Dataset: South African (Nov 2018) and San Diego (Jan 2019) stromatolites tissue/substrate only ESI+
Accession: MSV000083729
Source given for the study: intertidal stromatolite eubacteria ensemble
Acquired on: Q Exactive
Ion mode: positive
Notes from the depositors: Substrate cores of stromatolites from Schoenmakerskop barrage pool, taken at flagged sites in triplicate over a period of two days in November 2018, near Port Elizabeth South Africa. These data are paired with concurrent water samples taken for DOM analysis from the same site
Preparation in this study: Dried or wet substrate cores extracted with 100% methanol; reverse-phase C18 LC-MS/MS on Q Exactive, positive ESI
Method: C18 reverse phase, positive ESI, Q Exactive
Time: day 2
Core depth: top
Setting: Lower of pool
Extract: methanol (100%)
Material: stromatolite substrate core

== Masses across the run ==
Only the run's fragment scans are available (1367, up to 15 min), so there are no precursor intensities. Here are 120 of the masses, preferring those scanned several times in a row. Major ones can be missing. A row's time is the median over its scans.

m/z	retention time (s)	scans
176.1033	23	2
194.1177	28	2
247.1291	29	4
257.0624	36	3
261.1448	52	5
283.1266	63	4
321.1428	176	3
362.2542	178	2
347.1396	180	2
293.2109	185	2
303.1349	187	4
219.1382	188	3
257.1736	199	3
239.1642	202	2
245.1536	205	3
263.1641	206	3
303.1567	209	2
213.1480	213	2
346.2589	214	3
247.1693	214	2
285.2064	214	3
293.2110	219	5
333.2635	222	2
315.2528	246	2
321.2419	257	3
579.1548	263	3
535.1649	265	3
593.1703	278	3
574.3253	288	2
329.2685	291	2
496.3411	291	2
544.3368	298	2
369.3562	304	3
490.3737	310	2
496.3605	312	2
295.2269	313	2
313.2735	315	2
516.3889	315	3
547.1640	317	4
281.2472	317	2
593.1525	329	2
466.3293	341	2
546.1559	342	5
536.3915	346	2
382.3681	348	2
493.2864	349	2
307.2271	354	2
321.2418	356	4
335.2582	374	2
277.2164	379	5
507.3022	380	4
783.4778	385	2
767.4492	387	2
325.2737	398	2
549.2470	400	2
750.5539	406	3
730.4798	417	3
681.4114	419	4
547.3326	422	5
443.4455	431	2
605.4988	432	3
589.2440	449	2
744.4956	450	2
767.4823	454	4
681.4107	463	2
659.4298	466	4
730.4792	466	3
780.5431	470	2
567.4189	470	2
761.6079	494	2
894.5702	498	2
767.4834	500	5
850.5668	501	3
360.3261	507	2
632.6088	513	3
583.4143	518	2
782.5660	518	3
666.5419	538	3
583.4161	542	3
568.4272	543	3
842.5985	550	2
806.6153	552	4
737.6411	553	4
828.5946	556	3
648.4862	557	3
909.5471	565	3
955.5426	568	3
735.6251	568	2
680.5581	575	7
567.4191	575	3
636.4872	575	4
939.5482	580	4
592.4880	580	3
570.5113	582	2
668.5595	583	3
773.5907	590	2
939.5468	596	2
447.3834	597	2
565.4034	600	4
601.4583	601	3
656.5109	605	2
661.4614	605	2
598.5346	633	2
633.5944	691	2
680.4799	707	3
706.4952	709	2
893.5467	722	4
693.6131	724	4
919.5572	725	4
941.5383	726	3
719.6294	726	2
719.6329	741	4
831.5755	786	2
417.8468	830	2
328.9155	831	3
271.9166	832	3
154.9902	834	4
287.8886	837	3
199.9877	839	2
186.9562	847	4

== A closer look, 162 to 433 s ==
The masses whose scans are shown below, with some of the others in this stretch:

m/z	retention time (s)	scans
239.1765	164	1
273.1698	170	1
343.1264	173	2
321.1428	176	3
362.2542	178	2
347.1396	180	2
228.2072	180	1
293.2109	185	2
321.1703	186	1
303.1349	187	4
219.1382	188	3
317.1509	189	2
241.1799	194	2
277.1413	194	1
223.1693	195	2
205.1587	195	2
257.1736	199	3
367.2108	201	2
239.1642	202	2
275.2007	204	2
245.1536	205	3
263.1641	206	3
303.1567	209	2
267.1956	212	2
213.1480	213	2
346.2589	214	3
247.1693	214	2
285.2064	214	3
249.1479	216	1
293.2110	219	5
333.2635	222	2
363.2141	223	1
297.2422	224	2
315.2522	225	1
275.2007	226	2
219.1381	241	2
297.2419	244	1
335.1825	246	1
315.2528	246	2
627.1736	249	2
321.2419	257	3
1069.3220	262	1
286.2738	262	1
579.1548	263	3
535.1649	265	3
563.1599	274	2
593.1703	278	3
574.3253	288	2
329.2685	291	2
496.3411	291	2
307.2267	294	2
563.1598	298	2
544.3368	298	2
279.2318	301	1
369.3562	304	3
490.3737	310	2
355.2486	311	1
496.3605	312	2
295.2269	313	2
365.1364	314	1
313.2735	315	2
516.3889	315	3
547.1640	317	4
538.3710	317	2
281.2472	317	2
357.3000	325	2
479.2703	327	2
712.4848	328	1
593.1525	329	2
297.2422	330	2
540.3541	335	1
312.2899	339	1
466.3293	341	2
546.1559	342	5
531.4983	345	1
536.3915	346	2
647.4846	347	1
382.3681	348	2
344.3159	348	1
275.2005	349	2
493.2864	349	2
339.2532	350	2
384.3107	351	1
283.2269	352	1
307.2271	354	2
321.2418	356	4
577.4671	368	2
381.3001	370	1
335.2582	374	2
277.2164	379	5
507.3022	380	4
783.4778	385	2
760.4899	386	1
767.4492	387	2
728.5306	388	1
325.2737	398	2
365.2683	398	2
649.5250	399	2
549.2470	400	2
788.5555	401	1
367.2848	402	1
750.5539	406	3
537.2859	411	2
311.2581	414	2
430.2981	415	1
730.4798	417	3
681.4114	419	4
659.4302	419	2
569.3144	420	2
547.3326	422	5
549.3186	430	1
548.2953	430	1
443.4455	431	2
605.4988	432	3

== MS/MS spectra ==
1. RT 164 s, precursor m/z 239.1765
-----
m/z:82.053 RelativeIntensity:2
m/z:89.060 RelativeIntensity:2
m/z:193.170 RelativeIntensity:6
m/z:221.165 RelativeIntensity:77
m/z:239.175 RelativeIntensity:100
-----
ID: Ion C13H23N2O2+, likely [M+H]+ of C13H22N2O2; structure open. Confidence 0.87.
Peak formulas, by exact mass:
193.170 C12H21N2+ (loss of CH2O2)
221.165 C13H21N2O+ (loss of H2O)
239.175 C13H23N2O2+ precursor
Possible structures for C13H22N2O2 [M+H]+ (probability):
10-(1H-imidazol-5-yl)decanoic acid, O=C(O)CCCCCCCCCc1cnc[nH]1: 0.28
9-(1-methylimidazol-2-yl)nonanoic acid, Cn1ccnc1CCCCCCCCC(=O)O: 0.08
other: 0.64

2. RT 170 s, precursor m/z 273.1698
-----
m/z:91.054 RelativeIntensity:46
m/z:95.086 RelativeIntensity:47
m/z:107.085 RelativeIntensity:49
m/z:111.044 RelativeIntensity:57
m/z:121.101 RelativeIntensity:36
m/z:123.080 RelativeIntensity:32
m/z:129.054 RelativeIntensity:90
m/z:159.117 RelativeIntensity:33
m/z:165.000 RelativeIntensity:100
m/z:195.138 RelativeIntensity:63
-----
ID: Tentative composition C14H25O5+. Confidence 0.55.
Peak formulas, by exact mass:
91.054 C7H7+
95.086 C7H11+ (loss of C7H14O5)
107.085 C8H11+ (loss of C6H14O5)
111.044 C6H7O2+ (loss of C8H18O3)
121.101 C9H13+ (loss of C5H12O5)
123.080 C8H11O+ (loss of C6H14O4)
129.054 C6H9O3+ (loss of C8H16O2)
159.117 C12H15+
195.138 C12H19O2+ (loss of C2H6O3)

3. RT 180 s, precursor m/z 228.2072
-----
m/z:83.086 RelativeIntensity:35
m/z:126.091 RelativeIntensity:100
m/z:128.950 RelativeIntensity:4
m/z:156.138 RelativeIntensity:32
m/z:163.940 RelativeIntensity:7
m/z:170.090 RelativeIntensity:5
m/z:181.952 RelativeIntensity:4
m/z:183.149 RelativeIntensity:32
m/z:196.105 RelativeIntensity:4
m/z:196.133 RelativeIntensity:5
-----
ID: Tentative composition C12H26N3O+. A better scan would help confirm this. Confidence 0.84.
Peak formulas, by exact mass:
83.086 C6H11+ (loss of C6H15N3O)
126.091 C7H12NO+ (loss of C5H14N2)
156.138 C9H18NO+ (loss of C3H8N2)
183.149 C10H19N2O+ (loss of C2H7N)

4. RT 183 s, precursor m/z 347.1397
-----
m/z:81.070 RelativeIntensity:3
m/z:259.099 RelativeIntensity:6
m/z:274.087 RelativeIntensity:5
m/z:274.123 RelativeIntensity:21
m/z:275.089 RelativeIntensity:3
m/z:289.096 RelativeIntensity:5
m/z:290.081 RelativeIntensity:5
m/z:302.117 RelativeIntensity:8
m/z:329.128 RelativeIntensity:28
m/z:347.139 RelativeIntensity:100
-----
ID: Neutral losses: H2O to 329.128, CH3NO to 302.117. Candidate ion formulas, none certain: C18H20FN2O4+, score 0.63; C21H19N2O3+, score 0.37. Top candidate: [M+H]+ of C18H19FN2O4. Assuming C18H20FN2O4+: fragments: 329.128 C18H18FN2O3+, 302.117 C17H17FNO3+, 290.081 C15H13FNO4+, 274.123 C16H17FNO2+, 274.087 C15H13FNO3+, 81.070 C6H9+. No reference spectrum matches.

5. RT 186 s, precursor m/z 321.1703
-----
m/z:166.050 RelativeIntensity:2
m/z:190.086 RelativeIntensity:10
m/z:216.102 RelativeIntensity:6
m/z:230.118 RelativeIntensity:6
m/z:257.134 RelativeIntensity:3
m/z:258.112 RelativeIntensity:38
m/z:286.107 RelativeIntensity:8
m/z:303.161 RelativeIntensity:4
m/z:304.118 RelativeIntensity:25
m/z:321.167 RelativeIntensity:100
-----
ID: Reads as metal adduct ion. Confidence 0.53.

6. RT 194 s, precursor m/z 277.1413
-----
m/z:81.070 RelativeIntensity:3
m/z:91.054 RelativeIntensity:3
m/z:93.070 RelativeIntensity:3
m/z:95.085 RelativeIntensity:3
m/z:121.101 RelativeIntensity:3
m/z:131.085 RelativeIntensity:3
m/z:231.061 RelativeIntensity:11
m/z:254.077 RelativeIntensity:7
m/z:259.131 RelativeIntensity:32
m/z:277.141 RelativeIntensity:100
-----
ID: Ion C14H22NaO4+, likely [M+Na]+ of C14H22O4; structure open. Confidence 0.88.
Peak formulas, by exact mass:
81.070 C6H9+ (loss of C8H13NaO4)
91.054 C7H7+ (loss of C7H15NaO4)
93.070 C7H9+ (loss of C7H13NaO4)
95.085 C7H11+ (loss of C7H11NaO4)
121.101 C9H13+ (loss of C5H9NaO4)
131.085 C10H11+
259.131 C14H20NaO3+ (loss of H2O)
277.141 C14H22NaO4+ precursor

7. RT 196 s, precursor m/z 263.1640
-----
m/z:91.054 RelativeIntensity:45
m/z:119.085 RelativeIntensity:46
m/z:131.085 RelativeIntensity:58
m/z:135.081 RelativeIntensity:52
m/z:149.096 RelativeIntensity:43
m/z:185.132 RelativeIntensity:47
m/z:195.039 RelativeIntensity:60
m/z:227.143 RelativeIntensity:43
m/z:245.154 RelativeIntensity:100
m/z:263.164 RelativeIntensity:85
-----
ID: Tentatively CC1CCCC=CC2CC(O)CC2C(O)C=CC(=O)O1 (C16H24O4, [M+H-H2O]+). Confidence 0.66.
Peak formulas, by exact mass:
91.054 C7H7+ (loss of C9H16O3)
119.085 C9H11+ (loss of C7H12O3)
131.085 C10H11+ (loss of C6H12O3)
135.081 C9H11O+ (loss of C7H12O2)
149.096 C10H13O+ (loss of C6H10O2)
185.132 C14H17+ (loss of C2H6O3)
227.143 C16H19O+ (loss of 2 H2O)
245.154 C16H21O2+ (loss of H2O)
263.164 C16H23O3+ precursor
Possible structures for C16H24O4 [M+H-H2O]+ (probability):
CC1CCCC=CC2CC(O)CC2C(O)C=CC(=O)O1: 0.66
CCC(O)C=CC1CCC(=O)C1CC=CCCC(=O)O: 0.10
other: 0.24

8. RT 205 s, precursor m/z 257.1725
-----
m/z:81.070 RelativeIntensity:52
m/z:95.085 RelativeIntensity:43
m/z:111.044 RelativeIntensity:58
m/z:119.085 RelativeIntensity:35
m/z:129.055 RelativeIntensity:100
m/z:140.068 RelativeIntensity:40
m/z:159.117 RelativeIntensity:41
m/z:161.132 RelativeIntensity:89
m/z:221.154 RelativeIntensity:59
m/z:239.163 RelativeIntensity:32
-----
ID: Neutral losses: H2O to 239.163. No formula scored well. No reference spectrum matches.

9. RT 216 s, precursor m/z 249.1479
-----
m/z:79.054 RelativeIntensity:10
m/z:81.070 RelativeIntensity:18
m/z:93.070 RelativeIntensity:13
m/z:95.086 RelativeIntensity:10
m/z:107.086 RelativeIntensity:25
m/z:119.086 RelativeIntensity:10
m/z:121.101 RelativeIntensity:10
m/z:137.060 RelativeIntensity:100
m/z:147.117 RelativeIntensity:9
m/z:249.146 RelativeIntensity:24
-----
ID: Ion C15H21O3+, likely [M+H]+ of C15H20O3; structure open. Confidence 0.78.
Peak formulas, by exact mass:
79.054 C6H7+ (loss of C9H14O3)
81.070 C6H9+ (loss of C9H12O3)
93.070 C7H9+ (loss of C8H12O3)
95.086 C7H11+ (loss of C8H10O3)
107.086 C8H11+ (loss of C7H10O3)
119.086 C9H11+ (loss of C6H10O3)
121.101 C9H13+ (loss of C6H8O3)
137.060 C8H9O2+ (loss of C7H12O)
147.117 C11H15+ (loss of C4H6O3)
249.146 C15H21O3+ precursor

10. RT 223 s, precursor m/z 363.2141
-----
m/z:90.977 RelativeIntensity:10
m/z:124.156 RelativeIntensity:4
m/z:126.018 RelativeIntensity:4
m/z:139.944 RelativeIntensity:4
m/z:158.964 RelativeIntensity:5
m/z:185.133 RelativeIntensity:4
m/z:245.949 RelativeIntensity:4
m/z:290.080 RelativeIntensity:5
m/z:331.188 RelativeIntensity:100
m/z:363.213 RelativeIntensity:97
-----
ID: Tentative composition C19H32NaO5+. Confidence 0.71.
Peak formulas, by exact mass:
331.188 C18H28NaO4+ (loss of CH4O)
363.213 C19H32NaO5+ precursor

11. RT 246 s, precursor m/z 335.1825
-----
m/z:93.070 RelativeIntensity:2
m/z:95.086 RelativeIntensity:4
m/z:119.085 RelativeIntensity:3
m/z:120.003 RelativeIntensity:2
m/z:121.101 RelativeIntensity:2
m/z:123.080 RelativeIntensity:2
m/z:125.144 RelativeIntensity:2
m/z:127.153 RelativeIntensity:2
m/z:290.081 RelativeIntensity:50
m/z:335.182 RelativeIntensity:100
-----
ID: Tentative composition C17H28NaO5+. This ion alone may not settle the call.

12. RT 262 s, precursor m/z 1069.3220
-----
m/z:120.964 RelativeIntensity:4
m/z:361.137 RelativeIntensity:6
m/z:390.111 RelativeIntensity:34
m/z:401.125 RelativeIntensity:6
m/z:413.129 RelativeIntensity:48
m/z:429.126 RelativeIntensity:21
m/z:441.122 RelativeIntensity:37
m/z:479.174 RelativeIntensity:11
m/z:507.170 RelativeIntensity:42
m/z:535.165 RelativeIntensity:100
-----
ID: Ion C70H45N4O8+, likely [2M+H]+ of C35H22N2O4; structure open. This ion alone may not settle the call. Confidence 0.81.
Peak formulas, by exact mass:
401.125 C22H17N4O4+
413.129 C28H17N2O2+
429.126 C33H17O+
441.122 C29H17N2O3+
479.174 C33H23N2O2+
507.170 C34H23N2O3+

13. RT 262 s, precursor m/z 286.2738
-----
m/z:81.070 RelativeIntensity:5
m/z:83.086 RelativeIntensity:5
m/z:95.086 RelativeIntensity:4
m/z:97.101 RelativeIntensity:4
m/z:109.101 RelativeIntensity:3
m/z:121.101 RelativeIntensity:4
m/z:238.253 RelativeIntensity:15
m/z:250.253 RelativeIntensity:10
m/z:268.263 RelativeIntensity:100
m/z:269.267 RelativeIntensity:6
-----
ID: Ion C17H36NO2+, likely [M+H]+ of C17H35NO2; structure open. Confidence 1.00. Class: Organooxygen compounds.
Peak formulas, by exact mass:
81.070 C6H9+
83.086 C6H11+
95.086 C7H11+
97.101 C7H13+ (loss of C10H23NO2)
238.253 C16H32N+ (loss of CH4O2)
250.253 C17H32N+ (loss of 2 H2O)
268.263 C17H34NO+ (loss of H2O)

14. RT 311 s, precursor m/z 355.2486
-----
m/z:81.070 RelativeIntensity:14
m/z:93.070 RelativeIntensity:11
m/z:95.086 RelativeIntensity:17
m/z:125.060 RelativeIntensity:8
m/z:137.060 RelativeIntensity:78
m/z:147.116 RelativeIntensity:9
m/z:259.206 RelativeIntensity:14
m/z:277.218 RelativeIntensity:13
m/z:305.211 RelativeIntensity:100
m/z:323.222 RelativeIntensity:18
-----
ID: Tentative composition C20H35O5+. A better scan would help confirm this. Confidence 0.89.
Peak formulas, by exact mass:
81.070 C6H9+
93.070 C7H9+
95.086 C7H11+
125.060 C7H9O2+
137.060 C8H9O2+
147.116 C11H15+
259.206 C18H27O+
305.211 C19H29O3+
323.222 C19H31O4+ (loss of CH4O)

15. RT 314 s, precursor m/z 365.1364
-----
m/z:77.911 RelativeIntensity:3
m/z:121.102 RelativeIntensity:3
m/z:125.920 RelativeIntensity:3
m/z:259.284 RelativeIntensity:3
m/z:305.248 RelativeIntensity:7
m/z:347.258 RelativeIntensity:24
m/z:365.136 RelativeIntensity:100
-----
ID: Tentative composition C20H22NaO5+. This ion alone may not settle the call.

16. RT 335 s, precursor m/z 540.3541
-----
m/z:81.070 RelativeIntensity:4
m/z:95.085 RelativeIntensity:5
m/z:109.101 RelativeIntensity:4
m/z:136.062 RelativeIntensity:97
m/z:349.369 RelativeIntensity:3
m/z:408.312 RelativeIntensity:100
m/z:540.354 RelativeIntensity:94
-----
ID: Tentatively N6-Tuberculosinyladenosine, CC(=CCNc1ncnc2c1ncn2C1OC(CO)C(O)C1O)CCC1(C)C(C)CC=C2C1CCCC2(C)C or a related isomer (C30H45N5O4, [M+H]+). Confidence 0.51.
Peak formulas, by exact mass:
95.085 C7H11+
136.062 C5H6N5+
408.312 C25H38N5+ (loss of C5H8O4)
540.354 C30H46N5O4+ precursor
Possible structures (probability):
N6-Tuberculosinyladenosine, CC(=CCNc1ncnc2c1ncn2C1OC(CO)C(O)C1O)CCC1(C)C(C)CC=C2C1CCCC2(C)C as [M+H]+: 0.17
CC(=CCNc1ncnc2c1ncn2C1OC(CO)C(O)C1O)CCC1(C)C(C)CCC2(C)C(C)=CCCC21 as [M+H]+ (in silico): 0.03
1-tuberculosinyladenosine, CC(=CC[n+]1cnc2c(ncn2C2OC(CO)C(O)C2O)c1N)CCC1(C)C(C)CC=C2C1CCCC2(C)C as [M]+: 0.03
other: 0.77

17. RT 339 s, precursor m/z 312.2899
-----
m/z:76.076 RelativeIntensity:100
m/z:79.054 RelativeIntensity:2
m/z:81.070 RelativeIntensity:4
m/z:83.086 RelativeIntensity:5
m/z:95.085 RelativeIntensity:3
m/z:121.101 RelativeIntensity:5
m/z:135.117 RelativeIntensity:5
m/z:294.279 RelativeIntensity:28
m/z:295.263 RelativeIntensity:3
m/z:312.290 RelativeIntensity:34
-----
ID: A weak lead: FA 16:1 amide of isopropanolamine, C19H37NO2, [M+H]+. Confidence 0.74.
Peak formulas, by exact mass:
76.076 C3H10NO+
83.086 C6H11+
121.101 C9H13+
135.117 C10H15+
294.279 C19H36NO+ (loss of H2O)
312.290 C19H38NO2+ precursor

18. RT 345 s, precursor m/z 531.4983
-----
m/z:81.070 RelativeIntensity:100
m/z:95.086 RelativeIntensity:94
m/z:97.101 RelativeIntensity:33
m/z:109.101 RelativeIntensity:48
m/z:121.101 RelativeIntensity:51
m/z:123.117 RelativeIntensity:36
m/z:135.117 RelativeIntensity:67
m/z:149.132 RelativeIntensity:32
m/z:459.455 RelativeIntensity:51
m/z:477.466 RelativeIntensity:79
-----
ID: Ion C32H67O5+, likely [M+H]+ of C32H66O5; structure open. Confidence 0.95.
Peak formulas, by exact mass:
81.070 C6H9+
95.086 C7H11+
97.101 C7H13+
109.101 C8H13+
121.101 C9H13+
123.117 C9H15+
135.117 C10H15+
149.132 C11H17+
459.455 C32H59O+
477.466 C32H61O2+ (loss of 3 H2O)

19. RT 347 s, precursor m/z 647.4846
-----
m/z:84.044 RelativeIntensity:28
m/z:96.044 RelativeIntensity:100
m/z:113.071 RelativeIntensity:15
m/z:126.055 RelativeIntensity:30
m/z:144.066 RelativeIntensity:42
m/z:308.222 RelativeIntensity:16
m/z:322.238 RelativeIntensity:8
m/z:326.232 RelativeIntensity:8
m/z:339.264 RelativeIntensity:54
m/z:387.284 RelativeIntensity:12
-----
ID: Candidate ion formulas, none certain: C34H67N2O9+, score 0.64. Assuming C34H67N2O9+: assigned ions: 387.284 C20H39N2O5+, 339.264 C19H35N2O3+, 326.232 C18H32NO4+, 322.238 C19H32NO3+, 308.222 C18H30NO3+, 144.066 C6H10NO3+, 126.055 C6H8NO2+, 113.071 C5H9N2O+, 96.044 C5H6NO+, 84.044 C4H6NO+. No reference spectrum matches.

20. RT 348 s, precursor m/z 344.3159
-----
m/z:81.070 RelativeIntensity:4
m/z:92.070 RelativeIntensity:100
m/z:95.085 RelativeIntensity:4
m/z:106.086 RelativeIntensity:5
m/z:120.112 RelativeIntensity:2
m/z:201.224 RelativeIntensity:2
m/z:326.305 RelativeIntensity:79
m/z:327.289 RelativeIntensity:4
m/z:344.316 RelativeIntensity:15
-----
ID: Ion C20H42NO3+, likely [M+H]+ of C20H41NO3; structure open. Confidence 0.98.
Peak formulas, by exact mass:
92.070 C3H10NO2+
106.086 C4H12NO2+
326.305 C20H40NO2+ (loss of H2O)
327.289 C20H39O3+ (loss of NH3)
344.316 C20H42NO3+ precursor

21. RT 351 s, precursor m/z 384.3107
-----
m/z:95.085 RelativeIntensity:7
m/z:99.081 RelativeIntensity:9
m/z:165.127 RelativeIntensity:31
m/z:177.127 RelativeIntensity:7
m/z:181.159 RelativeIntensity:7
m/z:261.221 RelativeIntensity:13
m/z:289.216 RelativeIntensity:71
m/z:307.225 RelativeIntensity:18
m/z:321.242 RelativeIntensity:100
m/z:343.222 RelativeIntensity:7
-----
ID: Ion C22H42NO4+, likely [M+NH4]+ of C22H38O4; structure open. Confidence 0.95.
Peak formulas, by exact mass:
95.085 C7H11+
99.081 C6H11O+
165.127 C11H17O+
177.127 C12H17O+
181.159 C12H21O+
289.216 C19H29O2+
321.242 C20H33O3+

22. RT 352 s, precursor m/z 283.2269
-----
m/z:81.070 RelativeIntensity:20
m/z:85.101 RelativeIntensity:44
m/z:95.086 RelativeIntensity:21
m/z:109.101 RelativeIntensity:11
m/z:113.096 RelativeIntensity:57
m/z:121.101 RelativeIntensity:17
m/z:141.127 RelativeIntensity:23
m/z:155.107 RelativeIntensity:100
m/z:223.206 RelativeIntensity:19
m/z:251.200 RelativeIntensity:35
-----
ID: Ion formula C17H31O3+; adduct and structure open. Confidence 1.00.
Peak formulas, by exact mass:
81.070 C6H9+
85.101 C6H13+ (loss of C11H18O3)
95.086 C7H11+ (loss of C10H20O3)
109.101 C8H13+ (loss of C9H18O3)
113.096 C7H13O+ (loss of C10H18O2)
121.101 C9H13+ (loss of C8H18O3)
141.127 C9H17O+ (loss of C8H14O2)
155.107 C9H15O2+ (loss of C8H16O)
223.206 C15H27O+ (loss of C2H4O2)
251.200 C16H27O2+ (loss of CH4O)

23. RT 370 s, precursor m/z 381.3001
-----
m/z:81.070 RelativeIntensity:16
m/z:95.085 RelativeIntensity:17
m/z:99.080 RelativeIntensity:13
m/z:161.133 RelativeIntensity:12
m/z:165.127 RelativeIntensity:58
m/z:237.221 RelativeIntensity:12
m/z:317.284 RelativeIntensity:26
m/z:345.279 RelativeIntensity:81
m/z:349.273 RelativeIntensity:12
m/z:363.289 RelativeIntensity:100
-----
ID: Ion formula C23H41O4+; adduct and structure open. Confidence 0.99.
Peak formulas, by exact mass:
81.070 C6H9+
95.085 C7H11+
99.080 C6H11O+
161.133 C12H17+
165.127 C11H17O+
237.221 C16H29O+ (loss of C7H12O3)
317.284 C22H37O+ (loss of CH2O2 + H2O)
345.279 C23H37O2+ (loss of 2 H2O)
349.273 C22H37O3+ (loss of CH4O)
363.289 C23H39O3+ (loss of H2O)

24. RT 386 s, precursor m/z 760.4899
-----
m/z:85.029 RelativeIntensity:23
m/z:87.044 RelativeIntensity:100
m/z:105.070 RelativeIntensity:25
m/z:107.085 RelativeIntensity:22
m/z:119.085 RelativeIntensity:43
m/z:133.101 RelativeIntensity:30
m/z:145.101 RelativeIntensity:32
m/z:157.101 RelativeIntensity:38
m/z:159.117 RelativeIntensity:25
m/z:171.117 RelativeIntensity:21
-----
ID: Small ions: 171.117 C13H15+, 159.117 C12H15+, 157.101 C12H13+, 145.101 C11H13+, 133.101 C10H13+, 119.085 C9H11+, 107.085 C8H11+, 105.070 C8H9+, 87.044 C4H7O2+, 85.029 C4H5O2+. No formula scored well. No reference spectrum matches.

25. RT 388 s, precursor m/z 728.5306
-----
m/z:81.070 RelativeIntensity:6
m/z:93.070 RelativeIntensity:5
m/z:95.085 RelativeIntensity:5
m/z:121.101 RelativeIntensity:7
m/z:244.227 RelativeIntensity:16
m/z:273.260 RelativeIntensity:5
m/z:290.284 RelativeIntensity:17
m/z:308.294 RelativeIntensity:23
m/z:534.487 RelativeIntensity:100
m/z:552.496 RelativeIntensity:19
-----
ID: Neutral losses: C6H8O6 to 552.496. Small ions: 121.101 C9H13+, 81.070 C6H9+. No formula scored well. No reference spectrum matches.

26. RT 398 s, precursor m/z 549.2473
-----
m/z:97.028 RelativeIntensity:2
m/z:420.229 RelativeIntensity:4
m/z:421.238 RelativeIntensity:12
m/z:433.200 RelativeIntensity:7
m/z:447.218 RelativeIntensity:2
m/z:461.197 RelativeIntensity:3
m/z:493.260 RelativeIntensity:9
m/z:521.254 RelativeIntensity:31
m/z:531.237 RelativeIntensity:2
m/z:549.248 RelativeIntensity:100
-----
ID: Small ions: 97.028 C5H5O2+. Candidate ion formulas, none certain: C31H34N4NaO4+, score 0.10. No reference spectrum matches.

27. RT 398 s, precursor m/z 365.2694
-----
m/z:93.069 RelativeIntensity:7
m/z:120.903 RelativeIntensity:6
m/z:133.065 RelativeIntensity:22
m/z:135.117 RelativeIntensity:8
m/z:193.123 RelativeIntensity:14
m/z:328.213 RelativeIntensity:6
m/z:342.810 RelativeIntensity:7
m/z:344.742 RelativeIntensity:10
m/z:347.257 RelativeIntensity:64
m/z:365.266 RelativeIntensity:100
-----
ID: Ion C22H37O4+; neutral C22H36O4, RDBE 5; structure open.
Peak formulas, by exact mass:
93.069 C7H9+
133.065 C9H9O+
135.117 C10H15+
193.123 C12H17O2+ (loss of C10H20O2)
347.257 C22H35O3+ (loss of H2O)
365.266 C22H37O4+ precursor

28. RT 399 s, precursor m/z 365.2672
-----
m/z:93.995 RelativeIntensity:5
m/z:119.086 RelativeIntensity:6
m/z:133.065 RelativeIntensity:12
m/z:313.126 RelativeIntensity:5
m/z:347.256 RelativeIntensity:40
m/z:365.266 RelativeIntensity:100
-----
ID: Neutral losses: H2O to 347.256. Small ions: 119.086 C9H11+. No formula scored well. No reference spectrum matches.

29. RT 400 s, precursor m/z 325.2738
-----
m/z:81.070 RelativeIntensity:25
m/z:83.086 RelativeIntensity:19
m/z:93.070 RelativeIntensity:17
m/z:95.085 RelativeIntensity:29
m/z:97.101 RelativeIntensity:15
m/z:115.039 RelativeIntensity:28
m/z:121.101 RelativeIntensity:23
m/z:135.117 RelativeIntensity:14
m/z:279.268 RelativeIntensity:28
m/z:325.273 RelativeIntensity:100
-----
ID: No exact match. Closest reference: bempedoic acid, CC(C)(CCCCCC(O)CCCCCC(C)(C)C(=O)O)C(=O)O ([M+H-2H2O]+ 309.2424), shifted by +16.0313 (+CH4). 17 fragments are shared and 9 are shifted. Ion formula C20H37O3+. The link is tentative.
Peak formulas, by exact mass:
81.070 C6H9+
83.086 C6H11+
93.070 C7H9+
95.085 C7H11+
97.101 C7H13+
121.101 C9H13+
135.117 C10H15+ (loss of C10H22O3)
279.268 C19H35O+ (loss of CH2O2)
325.273 C20H37O3+ precursor

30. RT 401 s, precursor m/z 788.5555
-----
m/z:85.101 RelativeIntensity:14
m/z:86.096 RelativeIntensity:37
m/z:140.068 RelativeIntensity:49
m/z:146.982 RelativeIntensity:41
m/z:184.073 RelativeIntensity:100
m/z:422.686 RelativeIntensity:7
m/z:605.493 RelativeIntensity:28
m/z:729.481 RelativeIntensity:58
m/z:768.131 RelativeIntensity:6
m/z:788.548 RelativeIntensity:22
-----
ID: Tentative composition C44H80NNaO7P+. Confidence 0.89. Class: Glycerophospholipids.
Peak formulas, by exact mass:
85.101 C6H13+
86.096 C5H12N+
140.068 C5H11NNaO2+
146.982 C2H5NaO4P+
729.481 C41H71NaO7P+ (loss of C3H9N)
788.548 C44H80NNaO7P+ precursor

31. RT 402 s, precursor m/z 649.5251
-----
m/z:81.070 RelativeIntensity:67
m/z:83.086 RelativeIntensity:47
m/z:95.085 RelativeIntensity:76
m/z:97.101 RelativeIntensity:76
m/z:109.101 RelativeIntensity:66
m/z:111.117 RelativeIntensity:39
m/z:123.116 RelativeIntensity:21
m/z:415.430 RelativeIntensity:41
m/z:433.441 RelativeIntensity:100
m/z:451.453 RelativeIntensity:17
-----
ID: Ion formula C36H73O9+; adduct and structure open. Confidence 0.99. Class: Fatty Acyls.
Peak formulas, by exact mass:
81.070 C6H9+
83.086 C6H11+
95.085 C7H11+
97.101 C7H13+
109.101 C8H13+
111.117 C8H15+
123.116 C9H15+
451.453 C30H59O2+ (loss of C6H14O7)

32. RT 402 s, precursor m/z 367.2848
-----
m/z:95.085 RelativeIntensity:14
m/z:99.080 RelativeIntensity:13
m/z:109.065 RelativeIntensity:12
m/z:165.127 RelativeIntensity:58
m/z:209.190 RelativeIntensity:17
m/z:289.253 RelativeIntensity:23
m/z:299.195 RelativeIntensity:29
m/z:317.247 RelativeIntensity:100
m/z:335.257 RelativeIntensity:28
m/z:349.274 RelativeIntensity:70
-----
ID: Ion formula C22H39O4+; adduct and structure open. Confidence 0.99.
Peak formulas, by exact mass:
95.085 C7H11+
99.080 C6H11O+
109.065 C7H9O+
165.127 C11H17O+
209.190 C14H25O+ (loss of C8H14O3)
289.253 C20H33O+ (loss of C2H6O3)
317.247 C21H33O2+
335.257 C21H35O3+ (loss of CH4O)
349.274 C22H37O3+ (loss of H2O)

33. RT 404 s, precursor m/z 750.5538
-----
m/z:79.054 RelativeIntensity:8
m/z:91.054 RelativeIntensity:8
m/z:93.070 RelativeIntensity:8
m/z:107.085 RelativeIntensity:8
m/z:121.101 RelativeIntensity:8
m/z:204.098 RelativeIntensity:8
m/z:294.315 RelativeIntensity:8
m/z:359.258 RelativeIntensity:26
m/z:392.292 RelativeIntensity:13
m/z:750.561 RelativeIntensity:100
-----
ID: Small ions: 121.101 C9H13+, 107.085 C8H11+, 93.070 C7H9+, 91.054 C7H7+, 79.054 C6H7+. Often a marker: 91.054 (benzyl or tropylium); isomers are possible. No formula scored well. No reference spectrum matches.

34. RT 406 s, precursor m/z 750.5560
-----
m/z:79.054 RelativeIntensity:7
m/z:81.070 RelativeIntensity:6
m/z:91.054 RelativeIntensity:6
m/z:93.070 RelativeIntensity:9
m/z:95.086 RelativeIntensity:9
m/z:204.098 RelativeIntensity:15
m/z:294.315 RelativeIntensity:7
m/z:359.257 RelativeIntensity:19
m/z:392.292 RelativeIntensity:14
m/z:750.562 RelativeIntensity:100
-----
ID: Small ions: 95.086 C7H11+, 93.070 C7H9+, 91.054 C7H7+, 81.070 C6H9+, 79.054 C6H7+. Often a marker: 91.054 (benzyl or tropylium); isomers are possible. No formula scored well. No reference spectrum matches.

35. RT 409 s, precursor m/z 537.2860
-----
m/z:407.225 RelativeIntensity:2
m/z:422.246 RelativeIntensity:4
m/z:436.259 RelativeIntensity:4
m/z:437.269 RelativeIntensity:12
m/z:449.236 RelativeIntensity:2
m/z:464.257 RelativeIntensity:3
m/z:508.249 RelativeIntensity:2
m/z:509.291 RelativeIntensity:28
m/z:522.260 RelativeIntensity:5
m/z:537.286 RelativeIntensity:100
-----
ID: Ion C33H37N4O3+, likely [M+H]+ of C33H36N4O3; structure open. Confidence 0.71. Class: Tetrapyrroles and derivatives.
Peak formulas, by exact mass:
422.246 C28H30N4+•
437.269 C29H33N4+ (loss of C4H4O3)
509.291 C32H37N4O2+ (loss of CO)
537.286 C33H37N4O3+ precursor
Possible structures for C33H36N4O3 [M+H]+ (probability):
C=Cc1c(C)c2[nH]c1=CC1=NC(=Cc3[nH]c4c(c3C)C(=O)OC(=O)C4C3N=C(C=2)C(C)C3CCC)C(CC)=C1C: 0.14
C=Cc1c(C)c2cc3nc(c(C)c4nc(cc5[nH]c(cc1[nH]2)c(C)c5CC)C(C)=C4)C(CCC(=O)OC=O)C3C: 0.10
C=Cc1c2[nH]c(c1C)C=C1NC(=C3CC(=O)OC(=O)c4c3[nH]c(c4C)C=c3[nH]c(c(C)c3CC)=C2)C(CC)C1C: 0.04
other: 0.72

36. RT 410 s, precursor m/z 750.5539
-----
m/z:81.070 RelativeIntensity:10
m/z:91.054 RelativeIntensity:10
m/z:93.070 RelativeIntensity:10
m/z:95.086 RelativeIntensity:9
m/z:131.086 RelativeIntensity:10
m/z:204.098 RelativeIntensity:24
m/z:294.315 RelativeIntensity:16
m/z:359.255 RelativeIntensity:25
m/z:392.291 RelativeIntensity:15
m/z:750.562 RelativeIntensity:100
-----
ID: Small ions: 131.086 C10H11+, 95.086 C7H11+, 93.070 C7H9+, 91.054 C7H7+, 81.070 C6H9+. Often a marker: 91.054 (benzyl or tropylium); isomers are possible. No formula scored well. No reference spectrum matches.

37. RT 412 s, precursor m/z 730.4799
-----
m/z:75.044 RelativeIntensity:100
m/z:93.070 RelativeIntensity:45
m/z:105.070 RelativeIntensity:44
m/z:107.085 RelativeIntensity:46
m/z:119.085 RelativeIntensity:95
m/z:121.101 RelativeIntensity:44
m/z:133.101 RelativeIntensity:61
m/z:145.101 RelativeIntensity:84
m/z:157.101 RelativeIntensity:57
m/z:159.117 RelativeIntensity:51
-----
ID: Small ions: 159.117 C12H15+, 157.101 C12H13+, 145.101 C11H13+, 133.101 C10H13+, 121.101 C9H13+, 119.085 C9H11+, 107.085 C8H11+, 105.070 C8H9+, 93.070 C7H9+, 75.044 C3H7O2+. Candidate ion formulas, none certain: C42H69NO7P+, score 0.45. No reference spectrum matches.

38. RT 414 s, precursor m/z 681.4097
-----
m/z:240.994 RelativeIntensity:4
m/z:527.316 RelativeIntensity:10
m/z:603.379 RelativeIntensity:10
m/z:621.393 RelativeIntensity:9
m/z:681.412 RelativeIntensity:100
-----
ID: Tentatively Fucoxanthin, CC(=O)OC1CC(C)(C)C(=C=CC(C)=CC=CC(C)=CC=CC=C(C)C=CC=C(C)C(=O)CC23OC2(C)CC(O)CC3(C)C)C(C)(O)C1 (C42H58O6, [M+Na]+). Confidence 0.53. Class: Prenol lipids.
Peak formulas, by exact mass:
527.316 C35H43O4+ (loss of C7H15NaO2)
603.379 C40H52NaO3+ (loss of C2H6O3)
681.412 C42H58NaO6+ precursor
Possible structures for C42H58O6 [M+Na]+ (probability):
Fucoxanthin, CC(=O)OC1CC(C)(C)C(=C=CC(C)=CC=CC(C)=CC=CC=C(C)C=CC=C(C)C(=O)CC23OC2(C)CC(O)CC3(C)C)C(C)(O)C1: 0.53
CC(=O)OC1CC(C)(C)C(=CCC(C)=CC=CC(C)=CC=CC=C(C)C=CC=C(C)C(=O)CC23OC2(C)CC(O)C2CC23C)C(C)(O)C1: 0.05
CC(=O)OC1CC(O)C(=C=C(C)C(C)=CC=CC(C)=CC=CC=C(C)C=CC=C(C)C(=O)CC23OC2(C)CC(O)CC3(C)C)C(C)(C)C1: 0.04
CC(=O)OC1CC(C)(C)C(=CCC(C)=CC=CC(C)=CC=CC=C(C)C=CC=C(C)C(=O)CC23OC2(C)CC(O)CC32CC2)C(C)(O)C1: 0.04
CC(=O)OC1CC(C)(C)C2(C=CC(C)=CC=CC(C)=CC=CC=C(C)C=CC=C(C)C(=O)CC34OC3(C)CC(O)CC4(C)C)OC2(C)C1: 0.04
other: 0.30

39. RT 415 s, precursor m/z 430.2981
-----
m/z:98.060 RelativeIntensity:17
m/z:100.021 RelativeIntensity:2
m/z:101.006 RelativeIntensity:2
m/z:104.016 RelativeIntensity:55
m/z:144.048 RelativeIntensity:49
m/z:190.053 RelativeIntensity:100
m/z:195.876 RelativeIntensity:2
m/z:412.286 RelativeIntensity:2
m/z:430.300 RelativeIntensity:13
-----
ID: Candidate ion formulas, none certain: C23H44NO4S+, score 0.83. Top candidate: [M+H]+ of C23H43NO4S. Assuming C23H44NO4S+: assigned ions: 190.053 C7H12NO3S+, 144.048 C6H10NOS+, 104.016 C3H6NOS+, 98.060 C5H8NO+. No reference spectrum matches.

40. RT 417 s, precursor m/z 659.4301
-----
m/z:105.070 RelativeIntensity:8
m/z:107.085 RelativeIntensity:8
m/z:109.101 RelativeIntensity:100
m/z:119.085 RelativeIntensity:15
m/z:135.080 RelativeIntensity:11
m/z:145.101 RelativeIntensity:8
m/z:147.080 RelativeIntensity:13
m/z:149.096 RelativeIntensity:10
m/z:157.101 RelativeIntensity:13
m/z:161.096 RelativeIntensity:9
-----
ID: Elutes with scan 38, and the two masses fit one molecule, C42H58O6, as [M+Na]+ there and [M+H]+ here. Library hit: Fucoxanthin; C42H58O6; [M+H]+; CC(=O)OC1CC(C)(C)C(=C=CC(C)=CC=CC(C)=CC=CC=C(C)C=CC=C(C)C(=O)CC23OC2(C)CC(O)CC3(C)C)C(C)(O)C1. Class: Prenol lipids.
Peak formulas, by exact mass:
105.070 C8H9+
107.085 C8H11+
109.101 C8H13+
119.085 C9H11+
135.080 C9H11O+
145.101 C11H13+
147.080 C10H11O+
149.096 C10H13O+
157.101 C12H13+
161.096 C11H13O+

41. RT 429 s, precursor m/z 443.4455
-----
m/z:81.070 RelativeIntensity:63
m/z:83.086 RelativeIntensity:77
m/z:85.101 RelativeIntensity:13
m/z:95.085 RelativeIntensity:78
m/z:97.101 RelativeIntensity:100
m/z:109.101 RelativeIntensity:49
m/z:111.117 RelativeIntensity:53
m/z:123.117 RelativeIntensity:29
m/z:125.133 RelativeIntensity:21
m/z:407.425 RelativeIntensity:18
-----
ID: Ion C28H59O3+, likely [M+H]+ of C28H58O3; structure open. Confidence 0.99. Class: Fatty Acyls.
Peak formulas, by exact mass:
81.070 C6H9+
83.086 C6H11+
85.101 C6H13+
95.085 C7H11+
97.101 C7H13+
109.101 C8H13+
111.117 C8H15+
123.117 C9H15+
125.133 C9H17+
407.425 C28H55O+ (loss of 2 H2O)
Possible structures for C28H58O3 [M+H]+ (probability):
octacosane-1,10,28-triol, OCCCCCCCCCCCCCCCCCCC(O)CCCCCCCCCO: 0.17
octacosane-1,3,27-triol, CC(O)CCCCCCCCCCCCCCCCCCCCCCCC(O)CCO: 0.06
other: 0.77

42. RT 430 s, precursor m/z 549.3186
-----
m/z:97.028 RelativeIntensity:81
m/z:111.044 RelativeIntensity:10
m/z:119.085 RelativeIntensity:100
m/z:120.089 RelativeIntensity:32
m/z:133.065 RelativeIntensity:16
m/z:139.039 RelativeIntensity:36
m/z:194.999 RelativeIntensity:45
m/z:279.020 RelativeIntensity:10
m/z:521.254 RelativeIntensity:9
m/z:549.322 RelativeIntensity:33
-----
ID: Small ions: 139.039 C7H7O3+, 119.085 C9H11+, 111.044 C6H7O2+, 97.028 C5H5O2+. No formula scored well. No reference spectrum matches.

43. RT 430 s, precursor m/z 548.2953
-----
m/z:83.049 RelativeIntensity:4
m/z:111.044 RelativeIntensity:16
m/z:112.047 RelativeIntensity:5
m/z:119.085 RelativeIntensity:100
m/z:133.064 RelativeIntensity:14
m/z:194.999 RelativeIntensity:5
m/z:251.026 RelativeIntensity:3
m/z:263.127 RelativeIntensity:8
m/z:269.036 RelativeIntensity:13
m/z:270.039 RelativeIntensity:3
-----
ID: Small ions: 119.085 C9H11+, 111.044 C6H7O2+. Candidate ion formulas, none certain: C24H48NNaO9P+, score 0.30. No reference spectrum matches.

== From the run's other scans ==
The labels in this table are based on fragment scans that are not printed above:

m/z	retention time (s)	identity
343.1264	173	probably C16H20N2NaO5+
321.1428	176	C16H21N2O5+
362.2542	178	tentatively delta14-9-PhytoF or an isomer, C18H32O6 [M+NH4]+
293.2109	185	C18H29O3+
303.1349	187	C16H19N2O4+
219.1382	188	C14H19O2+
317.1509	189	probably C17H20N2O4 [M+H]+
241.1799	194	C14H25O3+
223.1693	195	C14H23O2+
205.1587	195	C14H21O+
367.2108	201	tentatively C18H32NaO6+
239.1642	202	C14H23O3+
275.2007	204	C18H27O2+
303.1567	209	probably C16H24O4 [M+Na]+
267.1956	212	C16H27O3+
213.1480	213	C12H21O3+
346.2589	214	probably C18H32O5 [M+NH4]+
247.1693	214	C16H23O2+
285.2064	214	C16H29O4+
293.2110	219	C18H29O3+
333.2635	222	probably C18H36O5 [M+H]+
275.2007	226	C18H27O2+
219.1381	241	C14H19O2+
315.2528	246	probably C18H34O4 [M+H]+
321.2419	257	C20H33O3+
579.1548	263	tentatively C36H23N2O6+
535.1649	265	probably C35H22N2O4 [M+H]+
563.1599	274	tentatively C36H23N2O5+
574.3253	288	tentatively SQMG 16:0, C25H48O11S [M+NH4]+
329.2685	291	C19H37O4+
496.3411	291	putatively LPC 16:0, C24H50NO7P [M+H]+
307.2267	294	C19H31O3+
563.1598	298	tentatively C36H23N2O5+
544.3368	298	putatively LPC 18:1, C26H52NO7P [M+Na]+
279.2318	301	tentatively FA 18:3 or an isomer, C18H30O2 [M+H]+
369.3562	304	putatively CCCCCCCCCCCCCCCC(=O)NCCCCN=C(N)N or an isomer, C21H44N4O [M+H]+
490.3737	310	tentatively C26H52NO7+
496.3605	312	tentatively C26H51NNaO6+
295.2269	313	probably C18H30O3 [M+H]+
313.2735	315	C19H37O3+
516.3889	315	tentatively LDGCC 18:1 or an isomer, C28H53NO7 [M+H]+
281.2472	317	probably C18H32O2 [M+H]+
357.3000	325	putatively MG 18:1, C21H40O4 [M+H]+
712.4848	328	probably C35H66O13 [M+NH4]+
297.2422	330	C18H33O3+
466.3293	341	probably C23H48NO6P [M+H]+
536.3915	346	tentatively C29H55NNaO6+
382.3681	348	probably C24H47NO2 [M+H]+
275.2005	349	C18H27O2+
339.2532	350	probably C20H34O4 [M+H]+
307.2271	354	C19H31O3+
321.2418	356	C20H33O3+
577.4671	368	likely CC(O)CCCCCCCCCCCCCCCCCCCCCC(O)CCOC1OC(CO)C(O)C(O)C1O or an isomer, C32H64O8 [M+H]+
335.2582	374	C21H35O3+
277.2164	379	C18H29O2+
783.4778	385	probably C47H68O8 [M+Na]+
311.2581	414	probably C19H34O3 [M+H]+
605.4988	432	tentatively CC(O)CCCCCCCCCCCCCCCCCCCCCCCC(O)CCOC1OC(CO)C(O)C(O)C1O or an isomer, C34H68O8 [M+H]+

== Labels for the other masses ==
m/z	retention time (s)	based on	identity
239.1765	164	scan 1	probably C13H22N2O2 [M+H]+
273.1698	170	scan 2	tentatively C14H25O5+
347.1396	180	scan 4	unknown
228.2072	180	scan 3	tentatively C12H26N3O+
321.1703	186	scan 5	probably a metal adduct ion
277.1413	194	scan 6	probably C14H22O4 [M+Na]+
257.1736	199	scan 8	unknown
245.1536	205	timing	probably [M+H-2H2O]+ of the molecule that gives 263.1641 (tentatively CC1CCCC=CC2CC(O)CC2C(O)C=CC(=O)O1)
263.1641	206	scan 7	tentatively CC1CCCC=CC2CC(O)CC2C(O)C=CC(=O)O1, C16H24O4 [M+H-H2O]+
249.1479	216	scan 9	probably C15H20O3 [M+H]+
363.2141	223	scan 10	tentatively C19H32NaO5+
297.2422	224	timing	probably [M+H-2H2O]+ of the molecule that gives 333.2635 (C18H36O5)
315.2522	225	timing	probably [M+H-H2O]+ of the molecule that gives 333.2635 (C18H36O5)
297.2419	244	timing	probably [M+H-H2O]+ of the molecule that gives 315.2528 (C18H34O4)
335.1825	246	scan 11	tentatively C17H28NaO5+
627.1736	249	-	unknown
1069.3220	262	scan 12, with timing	probably [2M+H]+ of the molecule that gives 535.1649 (C35H22N2O4)
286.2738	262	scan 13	probably C17H35NO2 [M+H]+
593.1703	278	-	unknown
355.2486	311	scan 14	tentatively C20H35O5+
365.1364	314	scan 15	tentatively C20H22NaO5+
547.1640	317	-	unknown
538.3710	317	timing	probably [M+Na]+ of the molecule that gives 516.3889 (tentatively LDGCC 18:1 or an isomer)
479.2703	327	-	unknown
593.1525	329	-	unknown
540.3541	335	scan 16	tentatively N6-Tuberculosinyladenosine or an isomer, C30H45N5O4 [M+H]+
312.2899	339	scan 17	tentatively FA 16:1 amide of isopropanolamine, C19H37NO2 [M+H]+
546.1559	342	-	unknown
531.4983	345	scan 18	probably C32H66O5 [M+H]+
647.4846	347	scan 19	unknown
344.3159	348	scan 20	probably C20H41NO3 [M+H]+
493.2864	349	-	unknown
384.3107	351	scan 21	probably C22H38O4 [M+NH4]+
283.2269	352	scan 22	C17H31O3+
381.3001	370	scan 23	C23H41O4+
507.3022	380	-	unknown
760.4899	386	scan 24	unknown
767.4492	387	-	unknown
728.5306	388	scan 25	unknown
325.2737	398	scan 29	C20H37O3+
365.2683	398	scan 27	C22H37O4+
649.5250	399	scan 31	C36H73O9+
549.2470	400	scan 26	unknown
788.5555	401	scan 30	tentatively C44H80NNaO7P+
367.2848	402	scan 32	C22H39O4+
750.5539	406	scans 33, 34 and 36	unknown
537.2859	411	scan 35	probably C33H36N4O3 [M+H]+
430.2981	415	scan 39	unknown
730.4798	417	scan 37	unknown
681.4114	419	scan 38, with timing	probably [M+Na]+ of the molecule that gives 659.4302 (putatively Fucoxanthin)
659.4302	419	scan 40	putatively Fucoxanthin, C42H58O6 [M+H]+
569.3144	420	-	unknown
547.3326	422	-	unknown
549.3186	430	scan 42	unknown
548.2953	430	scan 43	unknown
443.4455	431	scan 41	probably C28H58O3 [M+H]+

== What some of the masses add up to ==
- At 206 s, 2 masses probably come from one molecule, tentatively CC1CCCC=CC2CC(O)CC2C(O)C=CC(=O)O1 (C16H24O4): 263.1641 [M+H-H2O]+ and 245.1536 [M+H-2H2O]+.
- At 222 s, 3 masses probably come from one molecule, C18H36O5: 333.2635 [M+H]+, 315.2522 [M+H-H2O]+ and 297.2422 [M+H-2H2O]+.
- At 246 s, 2 masses probably come from one molecule, C18H34O4: 315.2528 [M+H]+ and 297.2419 [M+H-H2O]+.
- At 265 s, 2 masses probably come from one molecule, C35H22N2O4: 535.1649 [M+H]+ and 1069.3220 [2M+H]+.
- At 315 s, 2 masses probably come from one molecule, tentatively LDGCC 18:1 or an isomer (C28H53NO7): 516.3889 [M+H]+ and 538.3710 [M+Na]+.
- At 419 s, 2 masses probably come from one molecule, putatively Fucoxanthin (C42H58O6): 659.4302 [M+H]+ and 681.4114 [M+Na]+.